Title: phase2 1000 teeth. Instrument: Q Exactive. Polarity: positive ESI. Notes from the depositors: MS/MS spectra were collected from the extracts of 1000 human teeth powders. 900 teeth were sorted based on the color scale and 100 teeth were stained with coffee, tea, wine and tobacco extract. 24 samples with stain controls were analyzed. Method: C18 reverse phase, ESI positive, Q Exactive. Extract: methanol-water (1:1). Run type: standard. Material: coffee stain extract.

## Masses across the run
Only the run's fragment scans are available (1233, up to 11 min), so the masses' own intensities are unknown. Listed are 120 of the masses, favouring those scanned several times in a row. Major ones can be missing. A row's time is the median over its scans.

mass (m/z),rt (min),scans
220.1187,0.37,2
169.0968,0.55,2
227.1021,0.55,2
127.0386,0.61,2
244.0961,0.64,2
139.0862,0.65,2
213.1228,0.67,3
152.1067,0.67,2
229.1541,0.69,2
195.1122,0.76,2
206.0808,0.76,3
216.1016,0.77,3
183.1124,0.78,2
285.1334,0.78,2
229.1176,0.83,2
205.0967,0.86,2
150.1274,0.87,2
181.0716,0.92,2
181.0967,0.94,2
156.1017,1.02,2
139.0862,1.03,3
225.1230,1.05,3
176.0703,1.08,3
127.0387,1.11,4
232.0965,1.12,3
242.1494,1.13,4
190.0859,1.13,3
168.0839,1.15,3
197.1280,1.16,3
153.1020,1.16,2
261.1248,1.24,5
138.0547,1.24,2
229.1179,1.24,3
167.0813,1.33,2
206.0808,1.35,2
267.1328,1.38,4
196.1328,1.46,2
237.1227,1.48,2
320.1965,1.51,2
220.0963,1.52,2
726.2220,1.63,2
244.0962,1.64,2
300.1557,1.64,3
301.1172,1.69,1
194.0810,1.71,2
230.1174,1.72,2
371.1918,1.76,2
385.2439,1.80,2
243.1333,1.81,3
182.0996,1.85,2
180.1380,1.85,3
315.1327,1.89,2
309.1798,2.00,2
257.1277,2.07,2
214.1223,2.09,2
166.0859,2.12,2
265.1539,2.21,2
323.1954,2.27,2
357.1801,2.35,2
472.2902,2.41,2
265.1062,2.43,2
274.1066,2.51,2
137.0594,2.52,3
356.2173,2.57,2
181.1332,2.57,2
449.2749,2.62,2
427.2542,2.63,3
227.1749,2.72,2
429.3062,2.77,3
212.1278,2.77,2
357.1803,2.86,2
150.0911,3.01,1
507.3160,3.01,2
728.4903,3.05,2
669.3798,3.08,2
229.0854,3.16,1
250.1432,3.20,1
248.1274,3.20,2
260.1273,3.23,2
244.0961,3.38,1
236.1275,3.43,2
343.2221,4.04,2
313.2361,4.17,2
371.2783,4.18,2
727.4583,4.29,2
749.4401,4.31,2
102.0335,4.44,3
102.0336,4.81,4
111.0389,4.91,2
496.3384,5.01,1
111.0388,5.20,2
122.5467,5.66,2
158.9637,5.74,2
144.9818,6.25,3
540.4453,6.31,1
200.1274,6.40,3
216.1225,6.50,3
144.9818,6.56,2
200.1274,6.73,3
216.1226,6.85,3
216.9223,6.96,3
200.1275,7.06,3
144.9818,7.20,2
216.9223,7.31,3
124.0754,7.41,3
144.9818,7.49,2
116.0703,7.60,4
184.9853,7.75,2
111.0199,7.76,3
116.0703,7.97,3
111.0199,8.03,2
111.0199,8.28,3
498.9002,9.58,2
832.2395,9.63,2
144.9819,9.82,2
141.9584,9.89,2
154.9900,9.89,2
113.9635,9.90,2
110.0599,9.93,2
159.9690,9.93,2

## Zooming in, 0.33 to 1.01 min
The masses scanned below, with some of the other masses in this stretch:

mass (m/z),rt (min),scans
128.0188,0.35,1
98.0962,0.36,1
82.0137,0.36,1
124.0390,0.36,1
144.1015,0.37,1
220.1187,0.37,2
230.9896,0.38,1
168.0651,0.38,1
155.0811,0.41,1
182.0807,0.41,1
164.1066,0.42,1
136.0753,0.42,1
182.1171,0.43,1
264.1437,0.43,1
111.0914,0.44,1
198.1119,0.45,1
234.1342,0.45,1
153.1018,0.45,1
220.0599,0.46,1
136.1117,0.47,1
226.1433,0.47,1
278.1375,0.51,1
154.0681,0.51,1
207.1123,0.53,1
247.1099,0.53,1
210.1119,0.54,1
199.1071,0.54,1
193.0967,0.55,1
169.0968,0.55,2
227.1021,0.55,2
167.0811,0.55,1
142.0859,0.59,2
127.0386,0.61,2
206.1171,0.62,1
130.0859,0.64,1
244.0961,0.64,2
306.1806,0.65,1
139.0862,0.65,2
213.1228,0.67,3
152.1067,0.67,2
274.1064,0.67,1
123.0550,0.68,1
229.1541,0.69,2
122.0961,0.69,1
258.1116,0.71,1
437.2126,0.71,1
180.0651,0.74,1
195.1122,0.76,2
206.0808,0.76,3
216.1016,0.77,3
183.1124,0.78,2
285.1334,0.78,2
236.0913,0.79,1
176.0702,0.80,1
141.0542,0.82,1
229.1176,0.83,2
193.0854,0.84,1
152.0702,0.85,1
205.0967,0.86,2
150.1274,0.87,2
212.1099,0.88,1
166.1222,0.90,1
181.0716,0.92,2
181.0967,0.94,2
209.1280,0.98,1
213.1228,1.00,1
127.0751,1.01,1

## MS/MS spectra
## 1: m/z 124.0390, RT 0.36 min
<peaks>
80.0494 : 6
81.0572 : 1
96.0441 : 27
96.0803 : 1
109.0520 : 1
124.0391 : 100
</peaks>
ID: Likely formula C6H5NO2 ([M+H]+, ion C6H6NO2+). Class: Pyridines and derivatives.
Peak formulas, by exact mass:
  124.0391 C6H6NO2+ precursor
  96.0441 C5H6NO+ (loss of CO)
  80.0494 C5H6N+ (loss of CO2)
Structure candidates for C6H5NO2 [M+H]+, most likely first:
  nicotinic acid, O=C(O)c1cccnc1: 48%
  Isonicotinic acid, O=C(O)c1ccncc1: 14%
  something else: 38%

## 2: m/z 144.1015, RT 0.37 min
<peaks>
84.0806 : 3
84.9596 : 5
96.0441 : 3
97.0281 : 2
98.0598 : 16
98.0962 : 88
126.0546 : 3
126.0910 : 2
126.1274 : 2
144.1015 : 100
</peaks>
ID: The ion is C7H14NO2+.
Peak formulas, by exact mass:
  144.1015 C7H14NO2+ precursor
  98.0962 C6H12N+ (loss of CH2O2)
  98.0598 C5H8NO+ (loss of C2H6O)

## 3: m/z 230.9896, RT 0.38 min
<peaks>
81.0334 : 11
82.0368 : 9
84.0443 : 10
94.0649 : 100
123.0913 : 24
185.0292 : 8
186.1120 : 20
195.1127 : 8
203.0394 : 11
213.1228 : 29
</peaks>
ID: Unknown.

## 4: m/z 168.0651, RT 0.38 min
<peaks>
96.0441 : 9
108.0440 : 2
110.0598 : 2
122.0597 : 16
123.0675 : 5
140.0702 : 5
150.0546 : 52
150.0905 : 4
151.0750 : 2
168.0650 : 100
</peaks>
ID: Likely formula C8H9NO3 ([M+H]+, ion C8H10NO3+).
Peak formulas, by exact mass:
  168.0650 C8H10NO3+ precursor
  150.0546 C8H8NO2+ (loss of H2O)
  140.0702 C7H10NO2+ (loss of CO)
  123.0675 C7H9NO+•
  122.0597 C7H8NO+ (loss of CH2O2)
  96.0441 C5H6NO+ (loss of C3H4O2)
Structure candidates for C8H9NO3 [M+H]+, most likely first:
  Pyridoxal, Cc1ncc(CO)c(C=O)c1O: 28%
  3-(5-hydroxy-2-pyridinyl)propanoic acid, O=C(O)CCc1ccc(O)cn1: 6%
  3-(3-hydroxy-2-pyridinyl)propanoic acid, O=C(O)CCc1ncccc1O: 6%
  something else: 60%

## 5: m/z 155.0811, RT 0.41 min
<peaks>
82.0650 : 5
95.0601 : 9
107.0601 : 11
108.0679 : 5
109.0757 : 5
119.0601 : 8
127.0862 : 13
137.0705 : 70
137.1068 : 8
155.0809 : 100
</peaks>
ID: Likely formula C7H10N2O2 ([M+H]+, ion C7H11N2O2+).
Peak formulas, by exact mass:
  155.0809 C7H11N2O2+ precursor
  137.0705 C7H9N2O+ (loss of H2O)
  127.0862 C6H11N2O+ (loss of CO)
  119.0601 C7H7N2+ (loss of 2 H2O)
  109.0757 C6H9N2+ (loss of CH2O2)
  107.0601 C6H7N2+ (loss of CH4O2)
  95.0601 C5H7N2+ (loss of C2H4O2)
  82.0650 C5H8N+ (loss of C2H3NO2)

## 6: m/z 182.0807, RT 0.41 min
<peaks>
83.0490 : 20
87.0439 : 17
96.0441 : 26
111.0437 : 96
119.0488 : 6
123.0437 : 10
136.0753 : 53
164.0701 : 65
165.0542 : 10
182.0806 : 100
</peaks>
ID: The ion is C9H12NO3+.
Peak formulas, by exact mass:
  182.0806 C9H12NO3+ precursor
  165.0542 C9H9O3+ (loss of NH3)
  164.0701 C9H10NO2+ (loss of H2O)
  136.0753 C8H10NO+ (loss of CH2O2)
  123.0437 C7H7O2+ (loss of C2H5NO)
  119.0488 C8H7O+ (loss of CH5NO2)
  111.0437 C6H7O2+ (loss of C3H5NO)
  96.0441 C5H6NO+ (loss of C4H6O2)
  87.0439 C4H7O2+ (loss of C5H5NO)
  83.0490 C5H7O+ (loss of C4H5NO2)

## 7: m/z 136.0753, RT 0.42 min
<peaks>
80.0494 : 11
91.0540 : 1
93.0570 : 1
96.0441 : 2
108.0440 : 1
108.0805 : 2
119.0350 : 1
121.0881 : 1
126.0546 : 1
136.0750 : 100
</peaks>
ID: The ion is C8H10NO+.
Peak formulas, by exact mass:
  136.0750 C8H10NO+ precursor
  108.0805 C7H10N+ (loss of CO)
  108.0440 C6H6NO+ (loss of C2H4)
  96.0441 C5H6NO+ (loss of C3H4)
  93.0570 C6H7N+•
  91.0540 C7H7+ (loss of CH3NO)
  80.0494 C5H6N+ (loss of C3H4O)

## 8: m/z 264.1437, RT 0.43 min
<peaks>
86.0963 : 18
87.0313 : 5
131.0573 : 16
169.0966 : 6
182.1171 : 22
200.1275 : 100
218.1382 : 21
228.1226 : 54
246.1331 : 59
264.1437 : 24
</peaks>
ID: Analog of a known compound (CC(C)CC(NC(C=O)C(O)C(O)C(O)CO)C(=O)O); mass difference -30.0106, -CH2O. So [M+H]+ of C11H21NO6. The scaffold is a hypothesis.
Peak formulas, by exact mass:
  264.1437 C11H22NO6+ precursor
  246.1331 C11H20NO5+ (loss of H2O)
  228.1226 C11H18NO4+ (loss of 2 H2O)
  218.1382 C10H20NO4+ (loss of CH2O2)
  200.1275 C10H18NO3+ (loss of CH2O2 + H2O)
  182.1171 C10H16NO2+
  86.0963 C5H12N+

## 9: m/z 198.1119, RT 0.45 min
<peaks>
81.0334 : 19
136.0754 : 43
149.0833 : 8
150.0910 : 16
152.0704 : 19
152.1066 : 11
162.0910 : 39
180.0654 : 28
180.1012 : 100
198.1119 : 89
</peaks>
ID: Likely formula C10H15NO3 ([M+H]+, ion C10H16NO3+).
Peak formulas, by exact mass:
  198.1119 C10H16NO3+ precursor
  180.1012 C10H14NO2+ (loss of H2O)
  162.0910 C10H12NO+ (loss of 2 H2O)
  152.1066 C9H14NO+ (loss of CH2O2)
  152.0704 C8H10NO2+ (loss of C2H6O)
  150.0910 C9H12NO+ (loss of CH4O2)
  136.0754 C8H10NO+ (loss of C2H6O2)
  81.0334 C5H5O+

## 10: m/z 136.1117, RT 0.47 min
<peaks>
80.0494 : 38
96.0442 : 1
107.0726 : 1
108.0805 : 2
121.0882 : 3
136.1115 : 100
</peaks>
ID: The ion is C9H14N+.
Peak formulas, by exact mass:
  136.1115 C9H14N+ precursor
  108.0805 C7H10N+ (loss of C2H4)
  80.0494 C5H6N+ (loss of C4H8)

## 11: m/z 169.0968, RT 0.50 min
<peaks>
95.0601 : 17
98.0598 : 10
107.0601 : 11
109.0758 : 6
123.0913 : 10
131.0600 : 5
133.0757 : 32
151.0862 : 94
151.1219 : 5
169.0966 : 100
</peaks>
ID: Likely formula C8H12N2O2 ([M+H]+, ion C8H13N2O2+).
Peak formulas, by exact mass:
  169.0966 C8H13N2O2+ precursor
  151.0862 C8H11N2O+ (loss of H2O)
  133.0757 C8H9N2+ (loss of 2 H2O)
  123.0913 C7H11N2+ (loss of CH2O2)
  109.0758 C6H9N2+ (loss of C2H4O2)
  107.0601 C6H7N2+ (loss of C2H6O2)
  98.0598 C5H8NO+ (loss of C3H5NO)
  95.0601 C5H7N2+ (loss of C3H6O2)
Structure candidates for C8H12N2O2 [M+H]+, most likely first:
  2-[3-(2-hydroxyethyl)pyrazin-2-yl]ethanol, OCCc1nccnc1CCO: 44%
  2-[5-(2-hydroxyethyl)pyrazin-2-yl]ethanol, OCCc1cnc(CCO)cn1: 8%
  something else: 48%

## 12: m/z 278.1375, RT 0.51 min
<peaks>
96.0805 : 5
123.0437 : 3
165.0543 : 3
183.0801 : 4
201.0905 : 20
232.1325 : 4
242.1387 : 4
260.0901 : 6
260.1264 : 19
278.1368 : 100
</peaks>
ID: The ion is C15H20NO4+.
Peak formulas, by exact mass:
  278.1368 C15H20NO4+ precursor
  232.1325 C14H18NO2+ (loss of CH2O2)
  201.0905 C13H13O2+ (loss of C2H7NO2)
  183.0801 C13H11O+
  165.0543 C9H9O3+
  123.0437 C7H7O2+
  96.0805 C6H10N+

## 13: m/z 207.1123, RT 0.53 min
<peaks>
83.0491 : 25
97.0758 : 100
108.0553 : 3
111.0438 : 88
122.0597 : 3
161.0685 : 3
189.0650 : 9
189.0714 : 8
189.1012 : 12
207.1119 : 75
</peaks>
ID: Likely formula C11H14N2O2 ([M+H]+, ion C11H15N2O2+).
Peak formulas, by exact mass:
  207.1119 C11H15N2O2+ precursor
  189.1012 C11H13N2O+ (loss of H2O)
  111.0438 C6H7O2+ (loss of C5H8N2)
  97.0758 C5H9N2+
  83.0491 C5H7O+
Structure candidates for C11H14N2O2 [M+H]+, most likely first:
  [5-[(3,5-dimethylpyrazol-1-yl)methyl]furan-2-yl]methanol, Cc1cc(C)n(Cc2ccc(CO)o2)n1: 41%
  [5-[(4,5-dimethylimidazol-1-yl)methyl]furan-2-yl]methanol, Cc1ncn(Cc2ccc(CO)o2)c1C: 4%
  something else: 55%

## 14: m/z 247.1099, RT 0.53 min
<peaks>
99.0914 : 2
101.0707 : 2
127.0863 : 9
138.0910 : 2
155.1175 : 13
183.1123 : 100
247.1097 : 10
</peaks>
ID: Likely formula C10H18N2O3S ([M+H]+, ion C10H19N2O3S+).
Peak formulas, by exact mass:
  247.1097 C10H19N2O3S+ precursor
  183.1123 C9H15N2O2+ (loss of CH4OS)
  155.1175 C8H15N2O+ (loss of C2H4O2S)
  127.0863 C6H11N2O+

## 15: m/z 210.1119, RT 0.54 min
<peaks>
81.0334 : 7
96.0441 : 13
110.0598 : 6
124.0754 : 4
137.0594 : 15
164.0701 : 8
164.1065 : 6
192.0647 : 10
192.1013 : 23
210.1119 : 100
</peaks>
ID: Likely formula C11H15NO3 ([M+H]+, ion C11H16NO3+).
Peak formulas, by exact mass:
  210.1119 C11H16NO3+ precursor
  192.1013 C11H14NO2+ (loss of H2O)
  164.1065 C10H14NO+ (loss of CH2O2)
  164.0701 C9H10NO2+ (loss of C2H6O)
  137.0594 C8H9O2+ (loss of C3H7NO)
  124.0754 C7H10NO+ (loss of C4H6O2)
  110.0598 C6H8NO+
  96.0441 C5H6NO+
  81.0334 C5H5O+

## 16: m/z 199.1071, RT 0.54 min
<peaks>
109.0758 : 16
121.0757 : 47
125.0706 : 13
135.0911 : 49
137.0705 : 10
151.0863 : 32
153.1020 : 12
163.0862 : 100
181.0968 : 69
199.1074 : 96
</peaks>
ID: Likely formula C9H14N2O3 ([M+H]+, ion C9H15N2O3+). Class: Diazines.
Peak formulas, by exact mass:
  199.1074 C9H15N2O3+ precursor
  181.0968 C9H13N2O2+ (loss of H2O)
  163.0862 C9H11N2O+ (loss of 2 H2O)
  153.1020 C8H13N2O+ (loss of CH2O2)
  151.0863 C8H11N2O+ (loss of CH4O2)
  137.0705 C7H9N2O+ (loss of C2H6O2)
  135.0911 C8H11N2+ (loss of CH2O2 + H2O)
  125.0706 C6H9N2O+ (loss of C3H6O2)
  121.0757 C7H9N2+ (loss of C2H6O3)
  109.0758 C6H9N2+ (loss of C3H6O3)
Structure candidates for C9H14N2O3 [M+H]+, most likely first:
  2-Methyl-3-(2',3',4'-trihydroxybutyl)pyrazine, Cc1nccnc1CC(O)C(O)CO: 26%
  4-(6-methylpyrazin-2-yl)butane-1,2,3-triol, Cc1cncc(CC(O)C(O)CO)n1: 22%
  something else: 52%

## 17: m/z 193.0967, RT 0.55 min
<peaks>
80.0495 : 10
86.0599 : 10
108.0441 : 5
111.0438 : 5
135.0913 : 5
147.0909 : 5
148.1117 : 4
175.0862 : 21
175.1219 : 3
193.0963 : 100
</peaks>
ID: Likely formula C10H12N2O2 ([M+H]+, ion C10H13N2O2+).
Peak formulas, by exact mass:
  193.0963 C10H13N2O2+ precursor
  175.0862 C10H11N2O+ (loss of H2O)
  147.0909 C9H11N2+ (loss of CH2O2)
  135.0913 C8H11N2+ (loss of C2H2O2)
  111.0438 C6H7O2+ (loss of C4H6N2)
  108.0441 C6H6NO+ (loss of C4H7NO)
  86.0599 C4H8NO+
  80.0495 C5H6N+
Structure candidates for C10H12N2O2 [M+H]+, most likely first:
  [5-[(pyrrol-1-ylamino)methyl]furan-2-yl]methanol, OCc1ccc(CNn2cccc2)o1: 42%
  N#CC1=CCCC(N2CCCC2=O)O1: 8%
  something else: 50%

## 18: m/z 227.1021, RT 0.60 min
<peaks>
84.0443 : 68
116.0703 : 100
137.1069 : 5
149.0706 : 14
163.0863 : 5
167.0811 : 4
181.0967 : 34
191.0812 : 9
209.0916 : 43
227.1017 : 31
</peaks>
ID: C10H14N2O4, [M+H]+: PyroGlu-Pro or an isomer (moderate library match). O=C1CCC(C(=O)N2CCCC2C(=O)O)N1. (Organic acids and derivatives > Carboxylic acids and derivatives).
Peak formulas, by exact mass:
  227.1017 C10H15N2O4+ precursor
  209.0916 C10H13N2O3+ (loss of H2O)
  181.0967 C9H13N2O2+ (loss of CH2O2)
  116.0703 C5H10NO2+
  84.0443 C4H6NO+

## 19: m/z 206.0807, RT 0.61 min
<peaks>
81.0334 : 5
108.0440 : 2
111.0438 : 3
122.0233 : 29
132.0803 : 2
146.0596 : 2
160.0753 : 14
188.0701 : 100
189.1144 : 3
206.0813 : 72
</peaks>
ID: Likely formula C11H11NO3 ([M+H]+, ion C11H12NO3+).
Peak formulas, by exact mass:
  206.0813 C11H12NO3+ precursor
  188.0701 C11H10NO2+ (loss of H2O)
  160.0753 C10H10NO+ (loss of CH2O2)
  122.0233 C6H4NO2+ (loss of C5H8O)
  81.0334 C5H5O+
Structure candidates for C11H11NO3 [M+H]+, most likely first:
  C#CCCC(=O)Nc1c(O)cccc1O (in silico): 14%
  3-[(4-hydroxyanilino)methylidene]oxolan-2-one, O=C1OCCC1=CNc1ccc(O)cc1: 5%
  something else: 81%

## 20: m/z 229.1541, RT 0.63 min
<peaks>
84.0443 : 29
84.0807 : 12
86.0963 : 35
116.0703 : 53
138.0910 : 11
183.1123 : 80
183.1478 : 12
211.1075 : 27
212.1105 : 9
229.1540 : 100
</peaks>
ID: Likely formula C11H20N2O3 ([M+H]+, ion C11H21N2O3+). Class: Carboxylic acids and derivatives.
Peak formulas, by exact mass:
  229.1540 C11H21N2O3+ precursor
  183.1478 C10H19N2O+ (loss of CH2O2)
  183.1123 C9H15N2O2+ (loss of C2H6O)
  138.0910 C8H12NO+ (loss of C3H9NO2)
  116.0703 C5H10NO2+
  86.0963 C5H12N+
  84.0807 C5H10N+
  84.0443 C4H6NO+

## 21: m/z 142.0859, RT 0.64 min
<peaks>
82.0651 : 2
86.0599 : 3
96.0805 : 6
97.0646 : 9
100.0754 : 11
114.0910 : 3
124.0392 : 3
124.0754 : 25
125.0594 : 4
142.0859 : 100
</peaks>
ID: The ion is C7H12NO2+.
Peak formulas, by exact mass:
  142.0859 C7H12NO2+ precursor
  125.0594 C7H9O2+ (loss of NH3)
  124.0754 C7H10NO+ (loss of H2O)
  114.0910 C6H12NO+ (loss of CO)
  100.0754 C5H10NO+ (loss of C2H2O)
  97.0646 C6H9O+ (loss of CH3NO)
  96.0805 C6H10N+ (loss of CH2O2)
  86.0599 C4H8NO+ (loss of C3H4O)
  82.0651 C5H8N+ (loss of C2H4O2)
Structure candidates for C7H11NO2 [M+H]+, most likely first:
  1-(2-oxopropyl)pyrrolidin-2-one, CC(=O)CN1CCCC1=O: 33%
  something else: 67%

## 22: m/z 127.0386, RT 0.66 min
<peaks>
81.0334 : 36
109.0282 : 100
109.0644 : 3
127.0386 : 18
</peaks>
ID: The ion is C6H7O3+.
Peak formulas, by exact mass:
  127.0386 C6H7O3+ precursor
  109.0282 C6H5O2+ (loss of H2O)
  81.0334 C5H5O+ (loss of CH2O2)

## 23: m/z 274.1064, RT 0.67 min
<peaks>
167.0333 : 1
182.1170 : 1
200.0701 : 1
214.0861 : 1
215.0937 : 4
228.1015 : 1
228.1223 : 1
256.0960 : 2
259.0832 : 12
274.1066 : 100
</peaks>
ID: Likely formula C15H15NO4 ([M+H]+, ion C15H16NO4+).
Peak formulas, by exact mass:
  274.1066 C15H16NO4+ precursor
  259.0832 C14H13NO4+•
  256.0960 C15H14NO3+ (loss of H2O)
  228.1015 C14H14NO2+ (loss of CH2O2)
  215.0937 C13H13NO2+•
  214.0861 C13H12NO2+ (loss of C2H4O2)
  200.0701 C12H10NO2+ (loss of C3H6O2)
  167.0333 C8H7O4+

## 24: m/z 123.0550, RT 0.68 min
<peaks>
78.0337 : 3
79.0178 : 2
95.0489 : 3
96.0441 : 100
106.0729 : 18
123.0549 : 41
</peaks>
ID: Likely formula C6H6N2O ([M+H]+, ion C6H7N2O+).
Peak formulas, by exact mass:
  123.0549 C6H7N2O+ precursor
  96.0441 C5H6NO+ (loss of HCN)

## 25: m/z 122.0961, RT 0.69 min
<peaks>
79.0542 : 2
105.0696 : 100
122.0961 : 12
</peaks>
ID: The ion is C8H12N+. Class: Benzene and substituted derivatives.
Peak formulas, by exact mass:
  122.0961 C8H12N+ precursor
  105.0696 C8H9+ (loss of NH3)

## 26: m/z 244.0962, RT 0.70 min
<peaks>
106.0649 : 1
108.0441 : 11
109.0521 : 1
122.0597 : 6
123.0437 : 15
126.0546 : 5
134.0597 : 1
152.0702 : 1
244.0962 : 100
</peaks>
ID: Likely formula C14H13NO3 ([M+H]+, ion C14H14NO3+).
Peak formulas, by exact mass:
  244.0962 C14H14NO3+ precursor
  152.0702 C8H10NO2+ (loss of C6H4O)
  134.0597 C8H8NO+
  126.0546 C6H8NO2+
  123.0437 C7H7O2+
  122.0597 C7H8NO+
  108.0441 C6H6NO+
  106.0649 C7H8N+

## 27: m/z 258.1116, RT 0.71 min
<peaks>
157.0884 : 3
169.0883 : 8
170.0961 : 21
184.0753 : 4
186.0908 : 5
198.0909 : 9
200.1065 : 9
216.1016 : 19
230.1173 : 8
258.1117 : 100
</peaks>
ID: The ion is C15H16NO3+.
Peak formulas, by exact mass:
  258.1117 C15H16NO3+ precursor
  230.1173 C14H16NO2+ (loss of CO)
  216.1016 C13H14NO2+ (loss of C2H2O)
  200.1065 C13H14NO+ (loss of C2H2O2)
  198.0909 C13H12NO+ (loss of C2H4O2)
  186.0908 C12H12NO+ (loss of C3H4O2)
  184.0753 C12H10NO+ (loss of C3H6O2)
  170.0961 C12H12N+ (loss of C3H4O3)
  169.0883 C12H11N+•
  157.0884 C11H11N+•

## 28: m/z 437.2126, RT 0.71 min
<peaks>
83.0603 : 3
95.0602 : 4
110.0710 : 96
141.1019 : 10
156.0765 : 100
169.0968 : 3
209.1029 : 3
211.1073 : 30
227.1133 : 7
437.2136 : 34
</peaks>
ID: Likely formula C19H28N6O6 ([M+H]+, ion C19H29N6O6+).
Peak formulas, by exact mass:
  437.2136 C19H29N6O6+ precursor
  227.1133 C9H15N4O3+
  211.1073 C10H15N2O3+
  156.0765 C6H10N3O2+
  141.1019 C7H13N2O+
  110.0710 C5H8N3+

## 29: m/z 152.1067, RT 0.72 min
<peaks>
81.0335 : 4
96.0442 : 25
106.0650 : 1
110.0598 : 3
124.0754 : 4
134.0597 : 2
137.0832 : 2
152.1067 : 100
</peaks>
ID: The ion is C9H14NO+.
Peak formulas, by exact mass:
  152.1067 C9H14NO+ precursor
  124.0754 C7H10NO+ (loss of C2H4)
  110.0598 C6H8NO+ (loss of C3H6)
  96.0442 C5H6NO+ (loss of C4H8)
  81.0335 C5H5O+ (loss of C4H9N)
Structure candidates for C9H13NO [M+H]+, most likely first:
  N-butyl-1-(furan-2-yl)methanimine, CCCCN=Cc1ccco1: 46%
  1-(furan-2-yl)-N-isobutylmethanimine, CC(C)CN=Cc1ccco1: 9%
  something else: 45%

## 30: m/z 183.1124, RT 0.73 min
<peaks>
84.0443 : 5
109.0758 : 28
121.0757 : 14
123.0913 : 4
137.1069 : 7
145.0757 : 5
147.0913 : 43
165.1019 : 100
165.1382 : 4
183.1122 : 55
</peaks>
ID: The ion is C9H15N2O2+.
Peak formulas, by exact mass:
  183.1122 C9H15N2O2+ precursor
  165.1019 C9H13N2O+ (loss of H2O)
  147.0913 C9H11N2+ (loss of 2 H2O)
  137.1069 C8H13N2+ (loss of CH2O2)
  121.0757 C7H9N2+ (loss of C2H6O2)
  109.0758 C6H9N2+ (loss of C3H6O2)
  84.0443 C4H6NO+ (loss of C5H9NO)

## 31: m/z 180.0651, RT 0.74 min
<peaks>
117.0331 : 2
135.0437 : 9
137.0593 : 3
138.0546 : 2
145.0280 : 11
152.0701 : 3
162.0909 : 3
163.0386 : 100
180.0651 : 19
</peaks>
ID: The ion is C9H10NO3+.
Peak formulas, by exact mass:
  180.0651 C9H10NO3+ precursor
  163.0386 C9H7O3+ (loss of NH3)
  145.0280 C9H5O2+ (loss of H2O + NH3)
  135.0437 C8H7O2+ (loss of CH3NO)

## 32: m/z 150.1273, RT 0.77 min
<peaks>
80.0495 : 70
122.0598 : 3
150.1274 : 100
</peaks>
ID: The ion is C10H16N+. Class: Pyridines and derivatives.
Peak formulas, by exact mass:
  150.1274 C10H16N+ precursor
  80.0495 C5H6N+ (loss of C5H10)
Structure candidates for C10H16N [M]+, most likely first:
  1-pentylpyridin-1-ium, CCCCC[n+]1ccccc1: 16%
  1-(3-methylbutyl)pyridin-1-ium, CC(C)CC[n+]1ccccc1: 10%
  something else: 74%

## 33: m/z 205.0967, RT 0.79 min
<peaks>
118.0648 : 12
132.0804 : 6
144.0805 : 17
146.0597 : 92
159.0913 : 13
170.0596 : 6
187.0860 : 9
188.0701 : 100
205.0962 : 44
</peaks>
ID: C11H12N2O2, seen as [M+H]+. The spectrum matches Tryptophan, NC(Cc1c[nH]c2ccccc12)C(=O)O (MSI level 2). Alternative with the same formula: O=C(O)CNCc1c[nH]c2ccccc12.
Peak formulas, by exact mass:
  205.0962 C11H13N2O2+ precursor
  188.0701 C11H10NO2+ (loss of NH3)
  170.0596 C11H8NO+ (loss of H2O + NH3)
  159.0913 C10H11N2+ (loss of CH2O2)
  146.0597 C9H8NO+ (loss of C2H5NO)
  144.0805 C10H10N+ (loss of CH3NO2)
  132.0804 C9H10N+ (loss of C2H3NO2)
  118.0648 C8H8N+ (loss of C3H5NO2)

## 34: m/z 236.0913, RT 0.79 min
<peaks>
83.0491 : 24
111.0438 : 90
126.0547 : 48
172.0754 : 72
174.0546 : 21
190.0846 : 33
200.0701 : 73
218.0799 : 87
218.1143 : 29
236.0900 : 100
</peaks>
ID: Likely formula C12H13NO4 ([M+H]+, ion C12H14NO4+).
Peak formulas, by exact mass:
  236.0900 C12H14NO4+ precursor
  218.0799 C12H12NO3+ (loss of H2O)
  200.0701 C12H10NO2+ (loss of 2 H2O)
  174.0546 C10H8NO2+ (loss of C2H6O2)
  172.0754 C11H10NO+ (loss of CH2O2 + H2O)
  126.0547 C6H8NO2+
  111.0438 C6H7O2+
  83.0491 C5H7O+

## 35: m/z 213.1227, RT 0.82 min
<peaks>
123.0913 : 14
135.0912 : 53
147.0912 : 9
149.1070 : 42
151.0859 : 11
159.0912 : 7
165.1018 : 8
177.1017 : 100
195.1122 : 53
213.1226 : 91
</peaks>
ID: Likely formula C10H16N2O3 ([M+H]+, ion C10H17N2O3+). Class: Diazines.
Peak formulas, by exact mass:
  213.1226 C10H17N2O3+ precursor
  195.1122 C10H15N2O2+ (loss of H2O)
  177.1017 C10H13N2O+ (loss of 2 H2O)
  165.1018 C9H13N2O+ (loss of CH4O2)
  159.0912 C10H11N2+ (loss of 3 H2O)
  151.0859 C8H11N2O+ (loss of C2H6O2)
  149.1070 C9H13N2+ (loss of CH2O2 + H2O)
  147.0912 C9H11N2+
  135.0912 C8H11N2+ (loss of C2H6O3)
  123.0913 C7H11N2+ (loss of C3H6O3)
Structure candidates for C10H16N2O3 [M+H]+, most likely first:
  Cc1cnc(C)c(CC(O)C(O)CO)n1 (in silico): 8%
  4-(5,6-dimethylpyrazin-2-yl)butane-1,2,3-triol, Cc1ncc(CC(O)C(O)CO)nc1C: 7%
  Cc1cnc(CC(O)C(O)CO)c(C)n1 (in silico): 4%
  something else: 81%

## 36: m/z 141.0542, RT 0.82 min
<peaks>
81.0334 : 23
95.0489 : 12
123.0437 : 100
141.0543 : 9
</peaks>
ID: Likely formula C7H8O3 ([M+H]+, ion C7H9O3+).
Peak formulas, by exact mass:
  141.0543 C7H9O3+ precursor
  123.0437 C7H7O2+ (loss of H2O)
  95.0489 C6H7O+ (loss of CH2O2)
  81.0334 C5H5O+ (loss of C2H4O2)
Structure candidates for C7H8O3 [M+H]+, most likely first:
  2-(2-oxopropyl)-2H-furan-5-one, CC(=O)CC1C=CC(=O)O1: 7%
  4-(2-oxopropyl)-2H-furan-5-one, CC(=O)CC1=CCOC1=O: 5%
  1-acetyl-3-oxabicyclo[3.1.0]hexan-2-one, CC(=O)C12CC1COC2=O: 4%
  5-acetyl-5-methylfuran-2-one, CC(=O)C1(C)C=CC(=O)O1: 3%
  4-acetyl-2,3-dihydropyran-6-one, CC(=O)C1=CC(=O)OCC1: 3%
  something else: 78%

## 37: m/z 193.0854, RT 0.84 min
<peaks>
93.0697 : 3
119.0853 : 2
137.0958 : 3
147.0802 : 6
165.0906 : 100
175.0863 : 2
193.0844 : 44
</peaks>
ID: The ion is C11H13O3+.
Peak formulas, by exact mass:
  193.0844 C11H13O3+ precursor
  165.0906 C10H13O2+ (loss of CO)
  147.0802 C10H11O+ (loss of CH2O2)

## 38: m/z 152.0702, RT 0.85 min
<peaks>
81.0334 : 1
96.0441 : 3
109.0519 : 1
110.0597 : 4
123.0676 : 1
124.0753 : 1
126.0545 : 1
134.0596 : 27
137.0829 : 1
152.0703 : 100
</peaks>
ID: The ion is C8H10NO2+.
Peak formulas, by exact mass:
  152.0703 C8H10NO2+ precursor
  134.0596 C8H8NO+ (loss of H2O)
  124.0753 C7H10NO+ (loss of CO)
  110.0597 C6H8NO+ (loss of C2H2O)
  96.0441 C5H6NO+ (loss of C3H4O)
  81.0334 C5H5O+ (loss of C3H5NO)

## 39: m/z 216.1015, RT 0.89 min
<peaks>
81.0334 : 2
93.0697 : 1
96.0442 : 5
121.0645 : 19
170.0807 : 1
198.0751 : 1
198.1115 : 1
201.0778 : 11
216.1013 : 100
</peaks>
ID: The ion is C13H14NO2+.
Peak formulas, by exact mass:
  216.1013 C13H14NO2+ precursor
  201.0778 C12H11NO2+•
  121.0645 C8H9O+ (loss of C5H5NO)
  96.0442 C5H6NO+
  93.0697 C7H9+
  81.0334 C5H5O+

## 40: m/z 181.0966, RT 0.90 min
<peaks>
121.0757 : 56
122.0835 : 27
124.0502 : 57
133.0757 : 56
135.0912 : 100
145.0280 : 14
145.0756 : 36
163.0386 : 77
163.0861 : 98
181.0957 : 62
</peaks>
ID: The ion is C9H13N2O2+.
Peak formulas, by exact mass:
  181.0957 C9H13N2O2+ precursor
  163.0861 C9H11N2O+ (loss of H2O)
  145.0756 C9H9N2+ (loss of 2 H2O)
  135.0912 C8H11N2+ (loss of CH2O2)
  133.0757 C8H9N2+ (loss of CH4O2)
  122.0835 C7H10N2+•
  121.0757 C7H9N2+ (loss of C2H4O2)

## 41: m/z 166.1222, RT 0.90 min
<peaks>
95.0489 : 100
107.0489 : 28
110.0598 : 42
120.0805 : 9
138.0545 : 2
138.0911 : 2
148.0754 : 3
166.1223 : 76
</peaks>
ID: The ion is C10H16NO+.
Peak formulas, by exact mass:
  166.1223 C10H16NO+ precursor
  120.0805 C8H10N+ (loss of C2H6O)
  110.0598 C6H8NO+ (loss of C4H8)
  107.0489 C7H7O+ (loss of C3H9N)
  95.0489 C6H7O+ (loss of C4H9N)

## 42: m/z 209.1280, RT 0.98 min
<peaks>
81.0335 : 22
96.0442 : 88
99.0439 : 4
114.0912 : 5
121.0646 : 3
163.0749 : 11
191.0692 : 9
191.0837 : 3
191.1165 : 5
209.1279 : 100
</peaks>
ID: The ion is C11H17N2O2+.
Peak formulas, by exact mass:
  209.1279 C11H17N2O2+ precursor
  191.1165 C11H15N2O+ (loss of H2O)
  163.0749 C10H11O2+ (loss of CH6N2)
  114.0912 C6H12NO+ (loss of C5H5NO)
  99.0439 C5H7O2+
  96.0442 C5H6NO+
  81.0335 C5H5O+

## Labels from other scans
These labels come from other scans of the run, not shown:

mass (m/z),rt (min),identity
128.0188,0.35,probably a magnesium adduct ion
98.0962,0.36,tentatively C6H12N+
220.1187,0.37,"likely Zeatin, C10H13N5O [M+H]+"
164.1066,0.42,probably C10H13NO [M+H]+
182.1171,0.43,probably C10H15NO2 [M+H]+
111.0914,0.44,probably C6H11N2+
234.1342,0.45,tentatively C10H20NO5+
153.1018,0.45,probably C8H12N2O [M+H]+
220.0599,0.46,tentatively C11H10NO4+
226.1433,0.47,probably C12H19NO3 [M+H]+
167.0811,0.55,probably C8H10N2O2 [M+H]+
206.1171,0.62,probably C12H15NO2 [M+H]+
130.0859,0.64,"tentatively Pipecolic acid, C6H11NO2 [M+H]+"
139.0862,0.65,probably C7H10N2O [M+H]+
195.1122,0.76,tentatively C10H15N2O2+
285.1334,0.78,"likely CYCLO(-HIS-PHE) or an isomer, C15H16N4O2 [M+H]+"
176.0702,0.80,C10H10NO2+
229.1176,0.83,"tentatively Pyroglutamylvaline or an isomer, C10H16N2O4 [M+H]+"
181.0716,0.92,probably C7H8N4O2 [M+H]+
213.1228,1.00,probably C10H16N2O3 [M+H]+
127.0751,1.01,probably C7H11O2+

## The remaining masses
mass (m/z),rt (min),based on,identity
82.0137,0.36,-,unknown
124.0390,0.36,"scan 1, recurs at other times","probably C6H5NO2 [M+H]+ (perhaps background, or a peak's tail)"
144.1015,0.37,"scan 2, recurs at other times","C7H14NO2+ (perhaps background, or a peak's tail)"
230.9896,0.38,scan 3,unknown
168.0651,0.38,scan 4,probably C8H9NO3 [M+H]+
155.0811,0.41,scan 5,probably C7H10N2O2 [M+H]+
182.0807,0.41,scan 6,C9H12NO3+
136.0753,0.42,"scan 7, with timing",probably [M+H-NH3]+ of the molecule that gives 153.1018 (C8H12N2O)
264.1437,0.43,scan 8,probably C11H21NO6 [M+H]+
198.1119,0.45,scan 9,probably C10H15NO3 [M+H]+
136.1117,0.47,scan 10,C9H14N+
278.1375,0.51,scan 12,C15H20NO4+
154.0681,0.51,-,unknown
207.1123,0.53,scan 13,probably C11H14N2O2 [M+H]+
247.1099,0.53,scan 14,probably C10H18N2O3S [M+H]+
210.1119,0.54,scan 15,probably C11H15NO3 [M+H]+
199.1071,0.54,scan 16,probably C9H14N2O3 [M+H]+
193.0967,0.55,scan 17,probably C10H12N2O2 [M+H]+
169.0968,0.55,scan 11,probably C8H12N2O2 [M+H]+
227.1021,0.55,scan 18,"tentatively PyroGlu-Pro or an isomer, C10H14N2O4 [M+H]+"
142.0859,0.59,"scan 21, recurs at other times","C7H12NO2+ (perhaps background, or a peak's tail)"
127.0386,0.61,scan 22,C6H7O3+
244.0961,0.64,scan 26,probably C14H13NO3 [M+H]+
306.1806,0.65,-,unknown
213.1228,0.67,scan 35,probably C10H16N2O3 [M+H]+
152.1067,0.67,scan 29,C9H14NO+
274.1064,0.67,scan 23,probably C15H15NO4 [M+H]+
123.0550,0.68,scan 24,probably C6H6N2O [M+H]+
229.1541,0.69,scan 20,probably C11H20N2O3 [M+H]+
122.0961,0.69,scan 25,C8H12N+
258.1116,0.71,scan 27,C15H16NO3+
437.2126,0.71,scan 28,probably C19H28N6O6 [M+H]+
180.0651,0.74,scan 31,C9H10NO3+
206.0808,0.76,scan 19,probably C11H11NO3 [M+H]+
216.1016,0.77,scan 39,C13H14NO2+
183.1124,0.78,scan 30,C9H15N2O2+
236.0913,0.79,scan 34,probably C12H13NO4 [M+H]+
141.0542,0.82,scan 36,probably C7H8O3 [M+H]+
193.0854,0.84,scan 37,C11H13O3+
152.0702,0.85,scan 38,C8H10NO2+
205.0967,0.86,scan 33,"putatively Tryptophan or an isomer, C11H12N2O2 [M+H]+"
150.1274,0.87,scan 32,C10H16N+
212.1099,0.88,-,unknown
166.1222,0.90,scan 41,C10H16NO+
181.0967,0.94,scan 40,C9H13N2O2+
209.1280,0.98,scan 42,C11H17N2O2+

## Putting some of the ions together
- At 0.45 min, 2 masses probably come from one molecule, C8H12N2O: 153.1018 [M+H]+ and 136.0753 [M+H-NH3]+.